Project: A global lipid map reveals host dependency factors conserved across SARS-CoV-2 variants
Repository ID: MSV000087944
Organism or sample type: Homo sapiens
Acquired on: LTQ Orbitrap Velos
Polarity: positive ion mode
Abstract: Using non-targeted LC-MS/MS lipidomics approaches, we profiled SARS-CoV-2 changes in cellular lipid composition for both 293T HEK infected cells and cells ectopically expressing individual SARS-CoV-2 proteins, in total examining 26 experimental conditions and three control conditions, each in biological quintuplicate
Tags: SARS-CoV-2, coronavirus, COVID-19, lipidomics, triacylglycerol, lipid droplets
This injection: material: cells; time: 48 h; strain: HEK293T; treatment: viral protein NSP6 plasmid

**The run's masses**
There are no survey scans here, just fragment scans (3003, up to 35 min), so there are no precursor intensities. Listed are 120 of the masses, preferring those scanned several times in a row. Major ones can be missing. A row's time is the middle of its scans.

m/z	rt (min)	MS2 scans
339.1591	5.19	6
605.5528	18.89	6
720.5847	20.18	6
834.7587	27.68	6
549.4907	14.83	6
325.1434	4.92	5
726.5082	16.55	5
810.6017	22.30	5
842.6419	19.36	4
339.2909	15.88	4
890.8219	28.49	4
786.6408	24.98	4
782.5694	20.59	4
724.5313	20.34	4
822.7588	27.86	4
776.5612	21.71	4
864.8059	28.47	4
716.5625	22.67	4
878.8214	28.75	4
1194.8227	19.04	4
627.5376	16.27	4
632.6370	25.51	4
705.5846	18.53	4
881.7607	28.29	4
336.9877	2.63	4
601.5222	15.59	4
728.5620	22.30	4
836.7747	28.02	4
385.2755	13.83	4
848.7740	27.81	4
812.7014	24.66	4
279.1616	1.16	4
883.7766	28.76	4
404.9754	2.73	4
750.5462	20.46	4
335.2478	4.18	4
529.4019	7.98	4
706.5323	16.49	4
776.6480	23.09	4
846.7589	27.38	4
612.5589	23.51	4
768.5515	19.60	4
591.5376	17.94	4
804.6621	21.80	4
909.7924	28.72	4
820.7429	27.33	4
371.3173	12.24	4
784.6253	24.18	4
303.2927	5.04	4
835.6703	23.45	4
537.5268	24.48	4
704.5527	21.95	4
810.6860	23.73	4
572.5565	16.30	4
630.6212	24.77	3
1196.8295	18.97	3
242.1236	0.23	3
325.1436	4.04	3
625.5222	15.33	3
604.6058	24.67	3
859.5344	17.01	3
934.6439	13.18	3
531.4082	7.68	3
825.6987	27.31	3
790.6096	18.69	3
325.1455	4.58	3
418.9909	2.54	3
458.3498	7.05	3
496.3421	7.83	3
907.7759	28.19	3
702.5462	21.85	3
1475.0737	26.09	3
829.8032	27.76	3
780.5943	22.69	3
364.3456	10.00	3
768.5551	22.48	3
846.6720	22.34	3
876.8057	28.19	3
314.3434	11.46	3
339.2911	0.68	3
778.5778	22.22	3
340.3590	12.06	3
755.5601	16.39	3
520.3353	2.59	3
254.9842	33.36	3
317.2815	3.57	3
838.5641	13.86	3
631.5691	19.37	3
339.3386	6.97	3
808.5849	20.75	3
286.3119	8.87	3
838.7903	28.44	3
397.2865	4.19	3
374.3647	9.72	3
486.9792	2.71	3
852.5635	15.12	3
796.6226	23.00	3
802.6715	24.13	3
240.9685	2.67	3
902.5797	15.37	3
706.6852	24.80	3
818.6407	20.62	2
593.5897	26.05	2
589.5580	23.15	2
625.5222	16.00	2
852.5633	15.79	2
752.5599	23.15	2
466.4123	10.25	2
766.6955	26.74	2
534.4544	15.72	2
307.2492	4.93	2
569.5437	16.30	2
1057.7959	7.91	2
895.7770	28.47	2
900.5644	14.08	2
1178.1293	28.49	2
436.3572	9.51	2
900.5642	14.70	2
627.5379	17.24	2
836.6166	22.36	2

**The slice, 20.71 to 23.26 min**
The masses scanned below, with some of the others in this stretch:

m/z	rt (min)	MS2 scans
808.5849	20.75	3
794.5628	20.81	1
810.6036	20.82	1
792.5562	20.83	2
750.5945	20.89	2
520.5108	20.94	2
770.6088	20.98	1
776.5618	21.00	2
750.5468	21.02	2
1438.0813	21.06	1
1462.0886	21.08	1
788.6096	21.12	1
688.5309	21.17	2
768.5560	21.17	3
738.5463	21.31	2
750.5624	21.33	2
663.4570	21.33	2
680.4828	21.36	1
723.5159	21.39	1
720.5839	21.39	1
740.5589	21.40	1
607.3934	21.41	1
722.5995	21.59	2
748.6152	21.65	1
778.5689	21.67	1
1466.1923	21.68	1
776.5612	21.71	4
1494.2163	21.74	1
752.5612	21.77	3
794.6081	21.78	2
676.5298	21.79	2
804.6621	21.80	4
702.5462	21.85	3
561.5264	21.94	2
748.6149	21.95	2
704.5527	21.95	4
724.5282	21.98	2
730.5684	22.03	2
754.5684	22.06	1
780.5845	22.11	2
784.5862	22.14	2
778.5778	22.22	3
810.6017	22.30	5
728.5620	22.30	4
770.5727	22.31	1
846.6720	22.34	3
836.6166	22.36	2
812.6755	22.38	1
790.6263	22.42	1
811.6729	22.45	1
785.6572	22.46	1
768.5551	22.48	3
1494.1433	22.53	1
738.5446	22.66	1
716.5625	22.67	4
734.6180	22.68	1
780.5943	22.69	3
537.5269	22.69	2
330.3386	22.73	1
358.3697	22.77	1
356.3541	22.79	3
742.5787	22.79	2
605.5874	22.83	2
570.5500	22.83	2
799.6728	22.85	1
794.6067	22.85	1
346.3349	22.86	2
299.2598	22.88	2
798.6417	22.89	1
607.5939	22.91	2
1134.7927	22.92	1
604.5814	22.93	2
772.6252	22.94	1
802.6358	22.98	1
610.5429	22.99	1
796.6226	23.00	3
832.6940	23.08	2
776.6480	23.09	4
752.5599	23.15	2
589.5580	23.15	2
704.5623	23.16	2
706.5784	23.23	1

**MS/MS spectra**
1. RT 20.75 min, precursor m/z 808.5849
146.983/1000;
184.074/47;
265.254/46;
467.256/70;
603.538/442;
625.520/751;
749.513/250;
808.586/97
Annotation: Ion formula C44H84NNaO8P+; adduct and structure open. Likely class: Glycerophospholipids.
Peak assignments:
  146.983: C2H5NaO4P+
  265.254: C18H33O+
  467.256: C23H41NaO6P+
  749.513: C41H75NaO8P+ (C3H9N lost)
  808.586: C44H84NNaO8P+ precursor

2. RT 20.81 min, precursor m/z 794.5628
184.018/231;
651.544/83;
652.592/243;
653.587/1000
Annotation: Best ion formula, uncertain: C45H79NO8P+. The selected precursor is its M+2 isotope peak.

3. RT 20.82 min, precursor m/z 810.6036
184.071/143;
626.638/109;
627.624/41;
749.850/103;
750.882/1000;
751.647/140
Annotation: Best ion formula, uncertain: C46H85NO8P+. Some main peaks are unassigned, so the spectrum may be mixed.

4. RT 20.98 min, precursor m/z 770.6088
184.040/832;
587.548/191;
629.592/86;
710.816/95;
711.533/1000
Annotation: Best ion formula, uncertain: C44H85NO7P+. Likely class: Glycerophospholipids.
Peak assignments:
  184.040: C11H6NO2+
  587.548: C42H69N+•
  629.592: C42H77O3+

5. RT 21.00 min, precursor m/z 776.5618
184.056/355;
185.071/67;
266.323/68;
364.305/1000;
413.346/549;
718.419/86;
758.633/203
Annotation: Best ion formula, uncertain: C45H79NO7P+. A better scan would help confirm this.

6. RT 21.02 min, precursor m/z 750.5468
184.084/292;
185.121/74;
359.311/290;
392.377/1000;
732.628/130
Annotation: Best ion formula, uncertain: C43H77NO7P+. A better scan would help confirm this. Some main peaks are unassigned, so the spectrum may be mixed.

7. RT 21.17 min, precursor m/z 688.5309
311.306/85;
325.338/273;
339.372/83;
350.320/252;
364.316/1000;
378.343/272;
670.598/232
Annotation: C38H75NO7P+; most likely C38H74NO7P as [M+H]+. No structure assigned. Likely class: Glycerophospholipids. A better scan would help confirm this.

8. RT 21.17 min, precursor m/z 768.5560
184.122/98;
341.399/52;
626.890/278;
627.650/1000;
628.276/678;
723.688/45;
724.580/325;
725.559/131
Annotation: Best ion formula, uncertain: C43H79NO8P+. A better scan would help confirm this. Some main peaks are unassigned, so the spectrum may be mixed.

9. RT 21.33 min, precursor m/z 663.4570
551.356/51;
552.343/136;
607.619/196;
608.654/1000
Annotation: Ion formula C42H64O4P+; adduct and structure open. A better scan would help confirm this. Some main peaks are unassigned, so the spectrum may be mixed.

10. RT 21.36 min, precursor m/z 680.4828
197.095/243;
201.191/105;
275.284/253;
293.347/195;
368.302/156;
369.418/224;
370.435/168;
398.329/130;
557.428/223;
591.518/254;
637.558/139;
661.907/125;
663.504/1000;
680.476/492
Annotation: Best ion formula, uncertain: C42H67NO4P+. Another ion of the same compound would help confirm this. Some main peaks are unassigned, so the spectrum may be mixed.

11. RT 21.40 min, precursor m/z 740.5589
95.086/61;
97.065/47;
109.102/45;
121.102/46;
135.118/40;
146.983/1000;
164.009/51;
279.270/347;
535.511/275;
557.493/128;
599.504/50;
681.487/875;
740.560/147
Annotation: C40H80NNaO7P+; most likely C40H80NO7P as [M+Na]+. No structure assigned. Likely class: Glycerophospholipids.
Peak assignments:
  95.086: C7H11+
  97.065: C6H9O+
  109.102: C8H13+
  121.102: C9H13+
  135.118: C10H15+
  146.983: C2H5NaO4P+
  164.009: C2H8NNaO4P+
  279.270: C19H35O+
  535.511: C35H67O3+
  557.493: C35H66NaO3+
  681.487: C37H71NaO7P+ (C3H9N lost)
  740.560: C40H80NNaO7P+ precursor

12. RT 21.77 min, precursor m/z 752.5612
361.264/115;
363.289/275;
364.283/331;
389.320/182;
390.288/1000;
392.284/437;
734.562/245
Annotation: Best ion formula, uncertain: C43H79NO7P+.

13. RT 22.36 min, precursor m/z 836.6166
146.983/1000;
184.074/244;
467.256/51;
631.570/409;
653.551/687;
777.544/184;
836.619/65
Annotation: C46H88NNaO8P+; most likely C46H88NO8P as [M+Na]+. No structure assigned. Likely class: Glycerophospholipids. A better scan would help confirm this.
Peak assignments:
  146.983: C2H5NaO4P+
  467.256: C23H41NaO6P+
  777.544: C43H79NaO8P+ (C3H9N lost)
  836.619: C46H88NNaO8P+ precursor

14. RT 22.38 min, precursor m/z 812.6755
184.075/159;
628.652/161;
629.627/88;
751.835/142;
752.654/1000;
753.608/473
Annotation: Best ion formula, uncertain: C47H92N2O6P+. The selected precursor is its M+1 isotope peak.

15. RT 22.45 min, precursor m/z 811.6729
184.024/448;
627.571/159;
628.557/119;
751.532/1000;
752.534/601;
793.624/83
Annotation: Best ion formula, uncertain: C47H92N2O6P+. A better scan would help confirm this. Some main peaks are unassigned, so the spectrum may be mixed.

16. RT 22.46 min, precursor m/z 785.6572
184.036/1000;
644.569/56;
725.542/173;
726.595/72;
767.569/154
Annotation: Best ion formula, uncertain: C45H90N2O6P+. A better scan would help confirm this.

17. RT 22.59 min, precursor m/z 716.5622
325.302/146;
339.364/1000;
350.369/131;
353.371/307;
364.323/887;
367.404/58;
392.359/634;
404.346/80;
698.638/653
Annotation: C40H79NO7P+; most likely C40H78NO7P as [M+H]+. No structure assigned. Likely class: Glycerophospholipids. A better scan would help confirm this.
Peak assignments:
  339.364: C23H47O+
  364.323: C23H42NO2+

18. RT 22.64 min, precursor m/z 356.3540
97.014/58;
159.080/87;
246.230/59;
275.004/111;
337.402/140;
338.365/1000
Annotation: Ion formula C22H46NO2+; adduct and structure open. Some main peaks are unassigned, so the spectrum may be mixed.

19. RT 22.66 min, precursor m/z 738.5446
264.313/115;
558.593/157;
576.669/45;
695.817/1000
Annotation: Comes out with scan 17, and together they fit one molecule, C40H78NO7P, as [M+H]+ there and [M+Na]+ here. So this ion is probably C40H78NNaO7P+.

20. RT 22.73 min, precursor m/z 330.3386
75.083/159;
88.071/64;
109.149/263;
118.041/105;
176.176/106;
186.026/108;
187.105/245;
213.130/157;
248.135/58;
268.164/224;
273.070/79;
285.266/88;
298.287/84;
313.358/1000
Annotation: Best ion formula, uncertain: C20H44NO2+. A better scan would help confirm this. Some main peaks are unassigned, so the spectrum may be mixed.

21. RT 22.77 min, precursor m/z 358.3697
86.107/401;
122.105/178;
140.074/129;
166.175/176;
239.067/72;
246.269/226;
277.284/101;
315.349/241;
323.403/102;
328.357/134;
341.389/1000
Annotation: Best ion formula, uncertain: C22H48NO2+.

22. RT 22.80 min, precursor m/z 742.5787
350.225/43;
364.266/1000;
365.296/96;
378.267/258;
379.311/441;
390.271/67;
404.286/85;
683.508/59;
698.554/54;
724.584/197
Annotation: Likely the lipid PE 37:1 (C42H82NO8P, [M+H-H2O]+).
Peak assignments:
  364.266: C25H34NO+
  378.267: C22H36NO4+
  379.311: C23H41NO3+•
  698.554: C40H77NO6P+ (C2H4O lost)

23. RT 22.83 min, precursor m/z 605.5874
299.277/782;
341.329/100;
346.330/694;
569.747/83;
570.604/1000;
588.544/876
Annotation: Likely inorganic or metal-containing ion. A better scan would help confirm this.

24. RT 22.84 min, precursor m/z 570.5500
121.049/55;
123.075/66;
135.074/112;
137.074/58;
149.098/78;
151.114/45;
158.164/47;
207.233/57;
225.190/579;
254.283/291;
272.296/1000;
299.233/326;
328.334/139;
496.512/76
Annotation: Best ion formula, uncertain: C35H72NO4+. A better scan would help confirm this.

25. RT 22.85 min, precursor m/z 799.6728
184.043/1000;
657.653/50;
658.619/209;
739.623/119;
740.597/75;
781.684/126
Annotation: Best ion formula, uncertain: C46H92N2O6P+. A better scan would help confirm this.

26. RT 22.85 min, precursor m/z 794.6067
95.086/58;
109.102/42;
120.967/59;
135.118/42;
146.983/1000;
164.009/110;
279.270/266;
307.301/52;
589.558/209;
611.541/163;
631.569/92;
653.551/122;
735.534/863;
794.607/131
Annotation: Tentatively the lipid PC O-36:2 (C44H86NO7P, [M+Na]+).
Peak assignments:
  95.086: C7H11+
  109.102: C8H13+
  135.118: C10H15+
  146.983: C2H5NaO4P+
  164.009: C2H8NNaO4P+
  279.270: C19H35O+
  307.301: C21H39O+
  611.541: C39H72NaO3+
  735.534: C41H77NaO7P+ (C3H9N lost)
  794.607: C44H86NNaO7P+ precursor

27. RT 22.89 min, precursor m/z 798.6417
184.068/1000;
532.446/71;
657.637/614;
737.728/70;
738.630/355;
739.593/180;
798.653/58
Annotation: Ion formula C46H89NO7P+; adduct and structure open. A better scan would help confirm this.

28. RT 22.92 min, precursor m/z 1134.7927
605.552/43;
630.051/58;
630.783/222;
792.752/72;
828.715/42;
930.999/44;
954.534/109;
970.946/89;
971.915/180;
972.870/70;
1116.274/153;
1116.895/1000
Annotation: Best ion formula, uncertain: C60H112NO18+. A better scan would help confirm this.

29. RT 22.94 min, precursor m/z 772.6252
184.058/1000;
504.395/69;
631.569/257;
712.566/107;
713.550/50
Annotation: Best ion formula, uncertain: C44H87NO7P+. A better scan would help confirm this.

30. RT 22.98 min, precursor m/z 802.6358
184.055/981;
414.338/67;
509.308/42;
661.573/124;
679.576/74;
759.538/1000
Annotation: Best ion formula, uncertain: C45H89NO8P+. A better scan would help confirm this. Some main peaks are unassigned, so the spectrum may be mixed.

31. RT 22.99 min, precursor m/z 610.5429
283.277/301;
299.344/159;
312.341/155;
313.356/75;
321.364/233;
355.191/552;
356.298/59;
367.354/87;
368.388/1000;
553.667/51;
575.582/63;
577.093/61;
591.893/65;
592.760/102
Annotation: Ion formula C37H72NO5+; adduct and structure open. A better scan would help confirm this.

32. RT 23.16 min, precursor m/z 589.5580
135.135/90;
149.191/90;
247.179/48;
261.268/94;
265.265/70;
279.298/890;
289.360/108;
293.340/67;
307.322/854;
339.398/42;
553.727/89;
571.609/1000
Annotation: Best ion formula, uncertain: C39H73O3+. A better scan would help confirm this. Some main peaks are unassigned, so the spectrum may be mixed.

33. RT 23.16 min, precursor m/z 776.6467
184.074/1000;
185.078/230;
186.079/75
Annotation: Likely the lipid PC O-36:1 (C44H88NO7P, [M+H]+). The selected precursor is its M+2 isotope peak.

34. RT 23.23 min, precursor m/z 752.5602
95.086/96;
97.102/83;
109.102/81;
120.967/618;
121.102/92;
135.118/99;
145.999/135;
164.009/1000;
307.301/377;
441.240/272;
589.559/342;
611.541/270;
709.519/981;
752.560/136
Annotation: C41H80NNaO7P+; most likely C41H80NO7P as [M+Na]+. No structure assigned. A better scan would help confirm this.
Peak assignments:
  95.086: C7H11+
  97.102: C7H13+
  109.102: C8H13+
  121.102: C9H13+
  135.118: C10H15+
  145.999: C2H6NNaO3P+
  164.009: C2H8NNaO4P+
  307.301: C21H39O+
  441.240: C21H39NaO6P+
  589.559: C39H73O3+
  611.541: C39H72NaO3+
  709.519: C39H75NaO7P+ (C2H5N lost)
  752.560: C41H80NNaO7P+ precursor

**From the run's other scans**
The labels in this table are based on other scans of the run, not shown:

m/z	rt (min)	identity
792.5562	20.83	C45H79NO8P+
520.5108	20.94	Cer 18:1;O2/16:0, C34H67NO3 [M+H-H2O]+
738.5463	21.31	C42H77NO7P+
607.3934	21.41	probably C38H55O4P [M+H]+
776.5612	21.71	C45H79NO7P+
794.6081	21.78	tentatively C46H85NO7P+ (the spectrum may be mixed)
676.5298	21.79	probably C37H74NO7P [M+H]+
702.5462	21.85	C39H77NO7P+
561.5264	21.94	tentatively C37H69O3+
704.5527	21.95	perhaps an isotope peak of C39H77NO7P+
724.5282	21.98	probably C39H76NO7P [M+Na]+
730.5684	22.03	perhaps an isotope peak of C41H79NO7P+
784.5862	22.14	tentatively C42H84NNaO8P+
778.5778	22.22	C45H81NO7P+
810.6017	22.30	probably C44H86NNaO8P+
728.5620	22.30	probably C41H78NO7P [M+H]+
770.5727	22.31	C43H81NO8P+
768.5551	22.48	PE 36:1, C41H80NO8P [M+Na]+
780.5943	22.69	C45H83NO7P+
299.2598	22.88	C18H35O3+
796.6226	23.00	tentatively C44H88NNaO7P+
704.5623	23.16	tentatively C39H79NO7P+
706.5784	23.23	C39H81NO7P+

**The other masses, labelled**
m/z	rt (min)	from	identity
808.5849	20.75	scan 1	C44H84NNaO8P+
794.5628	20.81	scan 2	perhaps an isotope peak of C45H79NO8P+
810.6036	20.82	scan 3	tentatively C46H85NO8P+ (the spectrum may be mixed)
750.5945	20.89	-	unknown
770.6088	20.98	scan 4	tentatively C44H85NO7P+
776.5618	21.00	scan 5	tentatively C45H79NO7P+
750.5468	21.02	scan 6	tentatively C43H77NO7P+ (the spectrum may be mixed)
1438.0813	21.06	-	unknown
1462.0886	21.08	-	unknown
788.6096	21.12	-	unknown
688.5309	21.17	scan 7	probably C38H74NO7P [M+H]+
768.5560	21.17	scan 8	tentatively C43H79NO8P+ (the spectrum may be mixed)
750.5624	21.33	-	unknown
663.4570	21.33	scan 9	probably C42H64O4P+ (the spectrum may be mixed)
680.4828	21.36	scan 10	tentatively C42H67NO4P+ (the spectrum may be mixed)
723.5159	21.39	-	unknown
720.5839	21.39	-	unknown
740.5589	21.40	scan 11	probably C40H80NO7P [M+Na]+
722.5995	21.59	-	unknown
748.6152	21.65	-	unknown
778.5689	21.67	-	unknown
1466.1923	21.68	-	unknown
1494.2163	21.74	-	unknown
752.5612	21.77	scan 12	tentatively C43H79NO7P+
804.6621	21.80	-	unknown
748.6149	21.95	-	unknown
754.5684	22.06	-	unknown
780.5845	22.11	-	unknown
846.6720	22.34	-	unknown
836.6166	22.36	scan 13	probably C46H88NO8P [M+Na]+
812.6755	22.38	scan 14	perhaps an isotope peak of C47H92N2O6P+
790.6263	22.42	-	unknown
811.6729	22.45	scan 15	tentatively C47H92N2O6P+ (the spectrum may be mixed)
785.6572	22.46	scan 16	tentatively C45H90N2O6P+
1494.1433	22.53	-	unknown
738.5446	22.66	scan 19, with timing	probably [M+Na]+ of the molecule that gives 716.5625 (C40H78NO7P)
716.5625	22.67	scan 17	probably C40H78NO7P [M+H]+
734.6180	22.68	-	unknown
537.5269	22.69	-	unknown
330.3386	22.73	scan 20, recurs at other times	tentatively C20H44NO2+ (the spectrum may be mixed) (perhaps background, or a peak's tail)
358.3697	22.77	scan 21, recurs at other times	tentatively C22H48NO2+ (perhaps background, or a peak's tail)
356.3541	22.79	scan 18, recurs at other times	probably C22H46NO2+ (the spectrum may be mixed) (perhaps background, or a peak's tail)
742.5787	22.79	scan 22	likely PE 37:1, C42H82NO8P [M+H-H2O]+
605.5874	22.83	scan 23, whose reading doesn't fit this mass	unknown
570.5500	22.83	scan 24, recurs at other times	tentatively C35H72NO4+ (perhaps background, or a peak's tail)
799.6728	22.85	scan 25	tentatively C46H92N2O6P+
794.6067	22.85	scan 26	tentatively PC O-36:2, C44H86NO7P [M+Na]+
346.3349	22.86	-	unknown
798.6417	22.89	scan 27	probably C46H89NO7P+
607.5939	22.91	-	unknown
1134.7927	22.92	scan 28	tentatively C60H112NO18+
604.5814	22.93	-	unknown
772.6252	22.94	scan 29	tentatively C44H87NO7P+
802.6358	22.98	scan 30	tentatively C45H89NO8P+ (the spectrum may be mixed)
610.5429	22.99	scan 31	probably C37H72NO5+
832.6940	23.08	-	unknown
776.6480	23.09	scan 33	perhaps an isotope peak of C44H89NO7P+
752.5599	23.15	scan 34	probably C41H80NO7P [M+Na]+
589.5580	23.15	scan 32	tentatively C39H73O3+ (the spectrum may be mixed)

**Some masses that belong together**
- At 22.67 min, 2 masses probably come from one molecule, C40H78NO7P: 716.5625 [M+H]+ and 738.5446 [M+Na]+.